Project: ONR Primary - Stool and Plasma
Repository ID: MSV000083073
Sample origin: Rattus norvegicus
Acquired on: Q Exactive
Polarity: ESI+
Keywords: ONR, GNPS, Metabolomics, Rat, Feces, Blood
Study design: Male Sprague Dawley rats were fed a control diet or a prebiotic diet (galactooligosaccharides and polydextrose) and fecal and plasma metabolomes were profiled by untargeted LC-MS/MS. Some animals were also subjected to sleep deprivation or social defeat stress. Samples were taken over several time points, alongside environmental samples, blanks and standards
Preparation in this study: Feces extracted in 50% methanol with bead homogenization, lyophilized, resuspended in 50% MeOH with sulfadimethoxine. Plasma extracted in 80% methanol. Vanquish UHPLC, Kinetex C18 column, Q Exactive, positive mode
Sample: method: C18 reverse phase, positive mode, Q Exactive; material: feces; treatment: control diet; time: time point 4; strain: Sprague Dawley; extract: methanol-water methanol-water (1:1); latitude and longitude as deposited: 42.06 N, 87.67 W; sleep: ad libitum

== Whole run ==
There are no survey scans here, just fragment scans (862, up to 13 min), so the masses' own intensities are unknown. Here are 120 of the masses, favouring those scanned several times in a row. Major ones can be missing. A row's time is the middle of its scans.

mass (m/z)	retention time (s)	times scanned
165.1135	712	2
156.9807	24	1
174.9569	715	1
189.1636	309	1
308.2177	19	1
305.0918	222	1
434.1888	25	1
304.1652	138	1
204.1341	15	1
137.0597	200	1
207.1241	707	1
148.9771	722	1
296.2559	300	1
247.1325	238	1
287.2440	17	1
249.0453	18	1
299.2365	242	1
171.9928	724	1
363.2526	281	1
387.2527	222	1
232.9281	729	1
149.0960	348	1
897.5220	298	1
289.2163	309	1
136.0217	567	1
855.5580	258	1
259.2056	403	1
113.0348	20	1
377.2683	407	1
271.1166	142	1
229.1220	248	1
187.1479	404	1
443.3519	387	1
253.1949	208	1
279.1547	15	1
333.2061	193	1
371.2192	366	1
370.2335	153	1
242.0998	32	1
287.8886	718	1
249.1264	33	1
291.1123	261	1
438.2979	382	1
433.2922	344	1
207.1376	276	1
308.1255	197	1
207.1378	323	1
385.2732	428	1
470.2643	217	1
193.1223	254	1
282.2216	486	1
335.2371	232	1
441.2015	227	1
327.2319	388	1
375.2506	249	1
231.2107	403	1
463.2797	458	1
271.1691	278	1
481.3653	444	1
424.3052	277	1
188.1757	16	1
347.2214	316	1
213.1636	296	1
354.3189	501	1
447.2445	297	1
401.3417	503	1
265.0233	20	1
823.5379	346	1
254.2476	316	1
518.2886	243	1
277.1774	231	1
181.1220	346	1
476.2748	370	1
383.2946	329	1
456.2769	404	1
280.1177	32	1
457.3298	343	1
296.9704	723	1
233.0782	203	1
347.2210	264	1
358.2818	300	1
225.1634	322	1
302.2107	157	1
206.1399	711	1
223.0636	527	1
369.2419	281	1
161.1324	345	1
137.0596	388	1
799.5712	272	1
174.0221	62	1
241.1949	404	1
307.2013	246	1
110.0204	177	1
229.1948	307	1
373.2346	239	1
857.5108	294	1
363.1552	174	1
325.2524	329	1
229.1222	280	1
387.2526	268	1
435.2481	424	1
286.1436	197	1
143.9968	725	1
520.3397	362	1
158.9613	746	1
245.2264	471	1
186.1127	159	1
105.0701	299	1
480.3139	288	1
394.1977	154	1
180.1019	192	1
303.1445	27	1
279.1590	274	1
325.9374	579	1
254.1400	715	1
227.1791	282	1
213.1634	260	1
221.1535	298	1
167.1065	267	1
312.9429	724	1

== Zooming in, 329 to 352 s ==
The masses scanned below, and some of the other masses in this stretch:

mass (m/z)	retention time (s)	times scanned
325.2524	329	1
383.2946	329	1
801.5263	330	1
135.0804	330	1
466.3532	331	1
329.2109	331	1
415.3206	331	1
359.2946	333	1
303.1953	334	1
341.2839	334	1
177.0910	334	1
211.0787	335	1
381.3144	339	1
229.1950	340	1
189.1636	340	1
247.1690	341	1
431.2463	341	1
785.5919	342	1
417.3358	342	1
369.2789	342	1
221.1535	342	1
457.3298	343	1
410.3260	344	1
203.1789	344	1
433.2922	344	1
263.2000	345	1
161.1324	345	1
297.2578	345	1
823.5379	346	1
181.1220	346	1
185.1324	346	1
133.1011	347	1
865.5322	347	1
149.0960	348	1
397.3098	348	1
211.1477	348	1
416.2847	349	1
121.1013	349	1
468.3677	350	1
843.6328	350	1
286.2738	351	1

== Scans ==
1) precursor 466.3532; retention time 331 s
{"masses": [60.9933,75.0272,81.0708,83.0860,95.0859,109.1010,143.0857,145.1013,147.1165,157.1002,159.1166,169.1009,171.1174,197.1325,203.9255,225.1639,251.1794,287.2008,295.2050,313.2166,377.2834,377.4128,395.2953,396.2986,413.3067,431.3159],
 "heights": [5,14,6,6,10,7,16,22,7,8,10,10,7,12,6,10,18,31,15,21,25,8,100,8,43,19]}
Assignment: Likely formula C27H44O5 ([M+NH4]+, ion C27H48NO5+).
Fragment ions: 81.0708: C6H9+; 83.0860: C6H11+; 95.0859: C7H11+; 109.1010: C8H13+; 143.0857: C11H11+; 145.1013: C11H13+; 147.1165: C11H15+; 159.1166: C12H15+; 169.1009: C13H13+; 171.1174: C13H15+; 197.1325: C15H17+; 225.1639: C17H21+; 251.1794: C19H23+; 395.2953: C27H39O2+; 413.3067: C27H41O3+; 431.3159: C27H43O4+
Candidates for C27H44O5 [M+NH4]+, with the chance of each: 3alpha,12alpha-Dihydroxy-7-oxo-5beta-cholestan-26-oic acid, CC(CCCC(C)C1CCC2C3C(=O)CC4CC(O)CCC4(C)C3CC(O)C12C)C(=O)O, p=0.08; CC(C)CC1(O)CC(C)C2C1C(=O)C1C3C(O)C(O)C4CC(O)CCC4(C)C3CCC12C, p=0.04; C=CCC1C(O)C2C(CC(O)C3(C)C(C(C)CCC(=O)O)CCC23)C2(C)CCC(O)CC12, p=0.03; something else, p=0.85

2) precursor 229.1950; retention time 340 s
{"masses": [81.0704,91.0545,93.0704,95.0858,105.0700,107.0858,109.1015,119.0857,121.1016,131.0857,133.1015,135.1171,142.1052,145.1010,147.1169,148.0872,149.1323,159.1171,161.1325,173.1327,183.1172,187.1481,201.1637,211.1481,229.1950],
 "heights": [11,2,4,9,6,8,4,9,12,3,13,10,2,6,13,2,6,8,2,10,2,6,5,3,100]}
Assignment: The ion is C17H25+.
Fragment ions: 81.0704: C6H9+; 91.0545: C7H7+; 93.0704: C7H9+; 95.0858: C7H11+; 105.0700: C8H9+; 107.0858: C8H11+; 109.1015: C8H13+; 119.0857: C9H11+; 121.1016: C9H13+; 131.0857: C10H11+; 133.1015: C10H13+; 135.1171: C10H15+; 145.1010: C11H13+; 147.1169: C11H15+; 149.1323: C11H17+; 159.1171: C12H15+; 161.1325: C12H17+; 173.1327: C13H17+; 187.1481: C14H19+; 201.1637: C15H21+; 229.1950: C17H25+ precursor

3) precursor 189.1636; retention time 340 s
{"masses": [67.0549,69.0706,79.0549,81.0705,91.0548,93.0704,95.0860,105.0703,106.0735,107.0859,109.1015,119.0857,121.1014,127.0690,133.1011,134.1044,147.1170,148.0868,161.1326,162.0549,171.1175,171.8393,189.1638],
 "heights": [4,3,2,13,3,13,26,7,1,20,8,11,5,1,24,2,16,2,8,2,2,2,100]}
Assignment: The ion is C14H21+.
Fragment ions: 67.0549: C5H7+; 69.0706: C5H9+; 79.0549: C6H7+; 81.0705: C6H9+; 91.0548: C7H7+; 93.0704: C7H9+; 95.0860: C7H11+; 105.0703: C8H9+; 107.0859: C8H11+; 109.1015: C8H13+; 119.0857: C9H11+; 121.1014: C9H13+; 133.1011: C10H13+; 147.1170: C11H15+; 161.1326: C12H17+; 189.1638: C14H21+ precursor

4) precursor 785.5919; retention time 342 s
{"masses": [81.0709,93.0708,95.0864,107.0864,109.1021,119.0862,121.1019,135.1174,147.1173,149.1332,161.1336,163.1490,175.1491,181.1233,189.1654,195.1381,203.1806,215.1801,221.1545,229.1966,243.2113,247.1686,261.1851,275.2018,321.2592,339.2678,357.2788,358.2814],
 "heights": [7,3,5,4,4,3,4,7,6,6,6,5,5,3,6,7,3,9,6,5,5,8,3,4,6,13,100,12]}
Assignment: The ion is C48H81O8+.
Fragment ions: 81.0709: C6H9+; 95.0864: C7H11+; 107.0864: C8H11+; 109.1021: C8H13+; 135.1174: C10H15+; 147.1173: C11H15+; 149.1332: C11H17+; 161.1336: C12H17+; 163.1490: C12H19+; 175.1491: C13H19+; 195.1381: C12H19O2+; 215.1801: C16H23+; 221.1545: C14H21O2+; 243.2113: C18H27+; 275.2018: C18H27O2+; 321.2592: C24H33+; 357.2788: C24H37O2+

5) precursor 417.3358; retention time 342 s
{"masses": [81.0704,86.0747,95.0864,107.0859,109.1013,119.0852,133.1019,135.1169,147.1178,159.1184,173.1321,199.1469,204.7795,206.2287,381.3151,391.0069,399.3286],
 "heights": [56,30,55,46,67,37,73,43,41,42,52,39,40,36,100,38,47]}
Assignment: The ion is C27H45O3+.
Fragment ions: 81.0704: C6H9+; 95.0864: C7H11+; 107.0859: C8H11+; 109.1013: C8H13+; 119.0852: C9H11+; 133.1019: C10H13+; 135.1169: C10H15+; 147.1178: C11H15+; 173.1321: C13H17+; 381.3151: C27H41O+
Candidates for C27H44O3 [M+H]+, with the chance of each: epoxy-7alpha-hydroxycholesterol, CC(CCC1OC1(C)C)C1CCC2C3C(O)C=C4CC(O)CCC4(C)C3CCC12C, p=0.18; Calcitriol, C=C1C(=CC=C2CCCC3(C)C2CCC3C(C)CCCC(C)(C)O)CC(O)CC1O, p=0.16; Secalciferol, C=C1CCC(O)CC1=CC=C1CCCC2(C)C1CCC2C(C)CCC(O)C(C)(C)O, p=0.16; something else, p=0.50

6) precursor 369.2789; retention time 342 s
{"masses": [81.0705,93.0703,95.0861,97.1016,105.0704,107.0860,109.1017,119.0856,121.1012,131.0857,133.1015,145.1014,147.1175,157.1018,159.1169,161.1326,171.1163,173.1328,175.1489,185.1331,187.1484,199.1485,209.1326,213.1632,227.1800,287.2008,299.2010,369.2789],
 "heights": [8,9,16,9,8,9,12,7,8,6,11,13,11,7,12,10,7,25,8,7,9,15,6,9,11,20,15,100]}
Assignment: The ion is C25H37O2+.
Fragment ions: 81.0705: C6H9+; 93.0703: C7H9+; 95.0861: C7H11+; 97.1016: C7H13+; 105.0704: C8H9+; 107.0860: C8H11+; 109.1017: C8H13+; 119.0856: C9H11+; 121.1012: C9H13+; 131.0857: C10H11+; 133.1015: C10H13+; 145.1014: C11H13+; 147.1175: C11H15+; 157.1018: C12H13+; 159.1169: C12H15+; 161.1326: C12H17+; 171.1163: C13H15+; 173.1328: C13H17+; 175.1489: C13H19+; 185.1331: C14H17+; 187.1484: C14H19+; 199.1485: C15H19+; 209.1326: C16H17+; 227.1800: C17H23+; 287.2008: C19H27O2+; 299.2010: C20H27O2+; 369.2789: C25H37O2+ precursor

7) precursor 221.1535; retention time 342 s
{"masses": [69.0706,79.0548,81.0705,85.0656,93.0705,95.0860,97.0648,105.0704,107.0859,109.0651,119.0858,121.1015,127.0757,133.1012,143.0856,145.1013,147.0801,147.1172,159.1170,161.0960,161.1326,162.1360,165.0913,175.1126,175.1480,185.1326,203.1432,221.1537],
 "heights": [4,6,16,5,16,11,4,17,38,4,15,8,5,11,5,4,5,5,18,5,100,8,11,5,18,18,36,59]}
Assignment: The ion is C14H21O2+.
Fragment ions: 79.0548: C6H7+; 81.0705: C6H9+; 85.0656: C5H9O+; 93.0705: C7H9+; 95.0860: C7H11+; 97.0648: C6H9O+; 105.0704: C8H9+; 107.0859: C8H11+; 109.0651: C7H9O+; 119.0858: C9H11+; 121.1015: C9H13+; 127.0757: C7H11O2+; 133.1012: C10H13+; 143.0856: C11H11+; 147.0801: C10H11O+; 147.1172: C11H15+; 159.1170: C12H15+; 161.0960: C11H13O+; 161.1326: C12H17+; 165.0913: C10H13O2+; 175.1126: C12H15O+; 175.1480: C13H19+; 185.1326: C14H17+; 203.1432: C14H19O+; 221.1537: C14H21O2+ precursor

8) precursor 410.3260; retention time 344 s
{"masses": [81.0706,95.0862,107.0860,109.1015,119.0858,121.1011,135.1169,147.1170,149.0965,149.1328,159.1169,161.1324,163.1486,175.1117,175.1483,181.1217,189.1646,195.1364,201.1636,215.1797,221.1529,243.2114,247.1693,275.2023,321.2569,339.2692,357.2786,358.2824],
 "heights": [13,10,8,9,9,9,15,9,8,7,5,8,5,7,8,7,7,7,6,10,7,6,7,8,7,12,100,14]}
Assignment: Tentative: Deoxycholic acid (C24H40O4, [M+NH4]+), C1(O)CC2C(CCC3CC(O)CCC32C)C2CCC(C(C)CCC(=O)O)C12C, or a close isomer. Ambiguous: ChenoDeoxyCholic acid (CC(CCC(=O)O)C1CCC2C3C(O)CC4CC(O)CCC4(C)C3CCC12C) fits too.
Fragment ions: 81.0706: C6H9+; 95.0862: C7H11+; 107.0860: C8H11+; 109.1015: C8H13+; 119.0858: C9H11+; 121.1011: C9H13+; 135.1169: C10H15+; 147.1170: C11H15+; 149.1328: C11H17+; 159.1169: C12H15+; 161.1324: C12H17+; 163.1486: C12H19+; 175.1483: C13H19+; 189.1646: C14H21+; 201.1636: C15H21+; 215.1797: C16H23+; 339.2692: C24H35O+; 357.2786: C24H37O2+

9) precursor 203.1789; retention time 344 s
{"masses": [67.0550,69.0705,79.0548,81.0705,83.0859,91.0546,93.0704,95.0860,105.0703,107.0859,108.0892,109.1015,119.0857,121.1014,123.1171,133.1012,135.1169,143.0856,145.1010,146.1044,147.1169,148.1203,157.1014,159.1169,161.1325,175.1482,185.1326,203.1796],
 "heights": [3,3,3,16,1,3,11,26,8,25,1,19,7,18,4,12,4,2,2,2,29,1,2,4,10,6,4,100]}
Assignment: The ion is C15H23+.
Fragment ions: 67.0550: C5H7+; 69.0705: C5H9+; 79.0548: C6H7+; 81.0705: C6H9+; 83.0859: C6H11+; 91.0546: C7H7+; 93.0704: C7H9+; 95.0860: C7H11+; 105.0703: C8H9+; 107.0859: C8H11+; 109.1015: C8H13+; 119.0857: C9H11+; 121.1014: C9H13+; 123.1171: C9H15+; 133.1012: C10H13+; 135.1169: C10H15+; 145.1010: C11H13+; 147.1169: C11H15+; 159.1169: C12H15+; 161.1325: C12H17+; 175.1482: C13H19+; 203.1796: C15H23+ precursor

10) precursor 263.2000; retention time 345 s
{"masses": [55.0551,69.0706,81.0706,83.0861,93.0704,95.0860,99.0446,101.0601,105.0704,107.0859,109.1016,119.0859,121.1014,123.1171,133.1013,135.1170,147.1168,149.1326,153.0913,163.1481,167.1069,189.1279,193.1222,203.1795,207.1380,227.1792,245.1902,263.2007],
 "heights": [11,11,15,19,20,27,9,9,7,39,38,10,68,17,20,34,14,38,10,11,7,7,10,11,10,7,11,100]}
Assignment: The ion is C17H27O2+.
Fragment ions: 55.0551: C4H7+; 69.0706: C5H9+; 81.0706: C6H9+; 83.0861: C6H11+; 93.0704: C7H9+; 95.0860: C7H11+; 99.0446: C5H7O2+; 101.0601: C5H9O2+; 105.0704: C8H9+; 107.0859: C8H11+; 109.1016: C8H13+; 119.0859: C9H11+; 121.1014: C9H13+; 123.1171: C9H15+; 133.1013: C10H13+; 135.1170: C10H15+; 147.1168: C11H15+; 149.1326: C11H17+; 153.0913: C9H13O2+; 163.1481: C12H19+; 167.1069: C10H15O2+; 189.1279: C13H17O+; 193.1222: C12H17O2+; 203.1795: C15H23+; 207.1380: C13H19O2+; 227.1792: C17H23+; 245.1902: C17H25O+; 263.2007: C17H27O2+ precursor

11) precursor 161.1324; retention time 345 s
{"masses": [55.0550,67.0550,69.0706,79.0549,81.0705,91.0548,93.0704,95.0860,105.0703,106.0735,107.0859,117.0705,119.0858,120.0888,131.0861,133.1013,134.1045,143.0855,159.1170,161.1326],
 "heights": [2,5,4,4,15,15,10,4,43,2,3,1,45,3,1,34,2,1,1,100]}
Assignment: The ion is C12H17+.
Fragment ions: 55.0550: C4H7+; 67.0550: C5H7+; 69.0706: C5H9+; 79.0549: C6H7+; 81.0705: C6H9+; 91.0548: C7H7+; 93.0704: C7H9+; 95.0860: C7H11+; 105.0703: C8H9+; 107.0859: C8H11+; 119.0858: C9H11+; 133.1013: C10H13+; 161.1326: C12H17+ precursor

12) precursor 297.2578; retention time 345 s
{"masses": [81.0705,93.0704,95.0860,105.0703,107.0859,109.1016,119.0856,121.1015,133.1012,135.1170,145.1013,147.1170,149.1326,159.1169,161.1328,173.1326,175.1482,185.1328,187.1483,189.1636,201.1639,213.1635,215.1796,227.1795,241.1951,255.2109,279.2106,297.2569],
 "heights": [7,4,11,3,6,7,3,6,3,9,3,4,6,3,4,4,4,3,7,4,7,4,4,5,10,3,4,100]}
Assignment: The ion is C22H33+.
Fragment ions: 81.0705: C6H9+; 93.0704: C7H9+; 95.0860: C7H11+; 105.0703: C8H9+; 107.0859: C8H11+; 109.1016: C8H13+; 119.0856: C9H11+; 121.1015: C9H13+; 133.1012: C10H13+; 135.1170: C10H15+; 145.1013: C11H13+; 147.1170: C11H15+; 149.1326: C11H17+; 159.1169: C12H15+; 161.1328: C12H17+; 173.1326: C13H17+; 175.1482: C13H19+; 185.1328: C14H17+; 187.1483: C14H19+; 189.1636: C14H21+; 201.1639: C15H21+; 213.1635: C16H21+; 215.1796: C16H23+; 227.1795: C17H23+; 241.1951: C18H25+; 255.2109: C19H27+; 297.2569: C22H33+ precursor

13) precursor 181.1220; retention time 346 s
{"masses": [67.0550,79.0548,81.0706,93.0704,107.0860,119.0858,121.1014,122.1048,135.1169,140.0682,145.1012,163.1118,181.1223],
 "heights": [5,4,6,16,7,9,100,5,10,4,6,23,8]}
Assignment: Likely formula C11H16O2 ([M+H]+, ion C11H17O2+).
Fragment ions: 67.0550: C5H7+; 81.0706: C6H9+; 93.0704: C7H9+; 107.0860: C8H11+; 119.0858: C9H11+; 121.1014: C9H13+; 135.1169: C10H15+; 145.1012: C11H13+; 163.1118: C11H15O+; 181.1223: C11H17O2+ precursor

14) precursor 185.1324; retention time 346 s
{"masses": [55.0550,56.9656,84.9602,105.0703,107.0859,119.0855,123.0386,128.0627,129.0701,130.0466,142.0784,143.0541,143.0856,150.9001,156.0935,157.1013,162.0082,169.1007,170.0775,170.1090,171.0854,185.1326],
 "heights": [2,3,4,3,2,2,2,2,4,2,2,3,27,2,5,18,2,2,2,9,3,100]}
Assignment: The ion is C14H17+.
Fragment ions: 55.0550: C4H7+; 105.0703: C8H9+; 107.0859: C8H11+; 119.0855: C9H11+; 129.0701: C10H9+; 143.0856: C11H11+; 156.0935: C12H12+•; 157.1013: C12H13+; 169.1007: C13H13+; 170.1090: C13H14+•; 185.1326: C14H17+ precursor

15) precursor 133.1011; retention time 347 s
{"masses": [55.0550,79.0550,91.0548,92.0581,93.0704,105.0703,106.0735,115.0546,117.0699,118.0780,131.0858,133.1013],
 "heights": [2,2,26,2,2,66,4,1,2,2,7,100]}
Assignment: The ion is C10H13+.
Fragment ions: 91.0548: C7H7+; 105.0703: C8H9+; 133.1013: C10H13+ precursor

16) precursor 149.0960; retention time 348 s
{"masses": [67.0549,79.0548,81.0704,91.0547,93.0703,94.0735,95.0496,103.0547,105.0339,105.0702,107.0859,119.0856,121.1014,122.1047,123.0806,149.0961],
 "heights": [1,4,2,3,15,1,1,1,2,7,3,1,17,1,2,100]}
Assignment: Likely formula C10H12O ([M+H]+, ion C10H13O+).
Fragment ions: 79.0548: C6H7+; 81.0704: C6H9+; 91.0547: C7H7+; 93.0703: C7H9+; 105.0339: C7H5O+; 105.0702: C8H9+; 107.0859: C8H11+; 119.0856: C9H11+; 121.1014: C9H13+; 123.0806: C8H11O+; 149.0961: C10H13O+ precursor
Candidates for C10H12O [M+H]+, with the chance of each: Mesitaldehyde, Cc1cc(C)c(C=O)c(C)c1, p=0.09; Cuminaldehyde, CC(C)c1ccc(C=O)cc1, p=0.03; 2,4,5-trimethylbenzaldehyde, Cc1cc(C)c(C=O)cc1C, p=0.03; something else, p=0.85

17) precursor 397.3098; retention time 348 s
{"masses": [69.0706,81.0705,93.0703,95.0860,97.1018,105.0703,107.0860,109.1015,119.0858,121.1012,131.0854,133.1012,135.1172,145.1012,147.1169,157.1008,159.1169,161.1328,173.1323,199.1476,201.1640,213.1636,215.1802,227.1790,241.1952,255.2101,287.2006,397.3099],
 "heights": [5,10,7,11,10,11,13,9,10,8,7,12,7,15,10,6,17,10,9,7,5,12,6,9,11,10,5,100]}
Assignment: The ion is C27H41O2+. Class: Steroids and steroid derivatives.
Fragment ions: 69.0706: C5H9+; 81.0705: C6H9+; 93.0703: C7H9+; 95.0860: C7H11+; 97.1018: C7H13+; 105.0703: C8H9+; 107.0860: C8H11+; 109.1015: C8H13+; 119.0858: C9H11+; 121.1012: C9H13+; 131.0854: C10H11+; 133.1012: C10H13+; 135.1172: C10H15+; 145.1012: C11H13+; 147.1169: C11H15+; 157.1008: C12H13+; 159.1169: C12H15+; 161.1328: C12H17+; 173.1323: C13H17+; 199.1476: C15H19+; 201.1640: C15H21+; 213.1636: C16H21+; 215.1802: C16H23+; 227.1790: C17H23+; 241.1952: C18H25+; 287.2006: C19H27O2+; 397.3099: C27H41O2+ precursor

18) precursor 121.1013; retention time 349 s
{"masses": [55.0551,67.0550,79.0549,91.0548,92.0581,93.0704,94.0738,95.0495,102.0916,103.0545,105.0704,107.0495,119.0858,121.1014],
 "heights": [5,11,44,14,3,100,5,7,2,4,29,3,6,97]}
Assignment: The ion is C9H13+.
Fragment ions: 55.0551: C4H7+; 67.0550: C5H7+; 79.0549: C6H7+; 91.0548: C7H7+; 93.0704: C7H9+; 105.0704: C8H9+; 121.1014: C9H13+ precursor

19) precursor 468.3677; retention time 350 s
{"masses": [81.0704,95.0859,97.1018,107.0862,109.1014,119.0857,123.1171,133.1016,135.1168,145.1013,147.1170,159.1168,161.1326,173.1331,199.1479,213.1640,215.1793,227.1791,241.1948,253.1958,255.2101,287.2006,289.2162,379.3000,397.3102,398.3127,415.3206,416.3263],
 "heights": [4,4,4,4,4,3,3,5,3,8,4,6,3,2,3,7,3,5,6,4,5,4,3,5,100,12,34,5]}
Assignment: Neutral formula C27H46O5 ([M+NH4]+); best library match trihydroxycholestanoic acid, SMILES OC1CCC2(C)C(C1)CC(O)C1C2CC(O)C2(C)C(C(C)CCCC(C)C(=O)O)CCC12.
Fragment ions: 81.0704: C6H9+; 95.0859: C7H11+; 97.1018: C7H13+; 107.0862: C8H11+; 109.1014: C8H13+; 119.0857: C9H11+; 123.1171: C9H15+; 133.1016: C10H13+; 135.1168: C10H15+; 145.1013: C11H13+; 147.1170: C11H15+; 159.1168: C12H15+; 161.1326: C12H17+; 173.1331: C13H17+; 199.1479: C15H19+; 213.1640: C16H21+; 215.1793: C16H23+; 227.1791: C17H23+; 241.1948: C18H25+; 253.1958: C19H25+; 379.3000: C27H39O+; 397.3102: C27H41O2+; 415.3206: C27H43O3+

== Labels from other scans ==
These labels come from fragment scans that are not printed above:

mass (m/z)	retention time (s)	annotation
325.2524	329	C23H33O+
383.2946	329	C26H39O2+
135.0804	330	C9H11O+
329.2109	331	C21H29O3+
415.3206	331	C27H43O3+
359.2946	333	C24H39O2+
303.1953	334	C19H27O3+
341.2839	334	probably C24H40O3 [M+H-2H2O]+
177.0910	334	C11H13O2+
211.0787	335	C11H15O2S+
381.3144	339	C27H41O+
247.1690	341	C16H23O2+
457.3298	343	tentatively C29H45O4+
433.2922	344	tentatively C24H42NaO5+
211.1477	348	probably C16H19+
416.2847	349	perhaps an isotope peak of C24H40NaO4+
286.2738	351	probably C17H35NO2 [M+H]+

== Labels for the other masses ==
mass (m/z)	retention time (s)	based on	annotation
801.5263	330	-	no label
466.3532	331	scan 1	probably C27H44O5 [M+NH4]+
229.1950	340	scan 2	C17H25+
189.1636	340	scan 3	C14H21+
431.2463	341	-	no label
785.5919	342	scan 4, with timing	probably [2M+H]+ of the molecule that gives 410.3260 (tentatively Deoxycholic acid or an isomer)
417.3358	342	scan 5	C27H45O3+
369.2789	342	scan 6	C25H37O2+
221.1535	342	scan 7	C14H21O2+
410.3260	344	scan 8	tentatively Deoxycholic acid or an isomer, C24H40O4 [M+NH4]+
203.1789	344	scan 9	C15H23+
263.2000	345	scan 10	C17H27O2+
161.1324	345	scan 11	C12H17+
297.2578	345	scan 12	C22H33+
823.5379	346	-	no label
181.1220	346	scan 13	probably C11H16O2 [M+H]+
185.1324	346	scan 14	C14H17+
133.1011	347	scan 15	C10H13+
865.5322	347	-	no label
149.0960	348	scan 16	probably C10H12O [M+H]+
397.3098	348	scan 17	C27H41O2+
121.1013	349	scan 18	C9H13+
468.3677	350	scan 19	putatively trihydroxycholestanoic acid, C27H46O5 [M+NH4]+
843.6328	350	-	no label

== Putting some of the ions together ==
- At 344 s, 2 masses probably come from one molecule, tentatively Deoxycholic acid or an isomer (C24H40O4): 410.3260 [M+NH4]+ and 785.5919 [2M+H]+.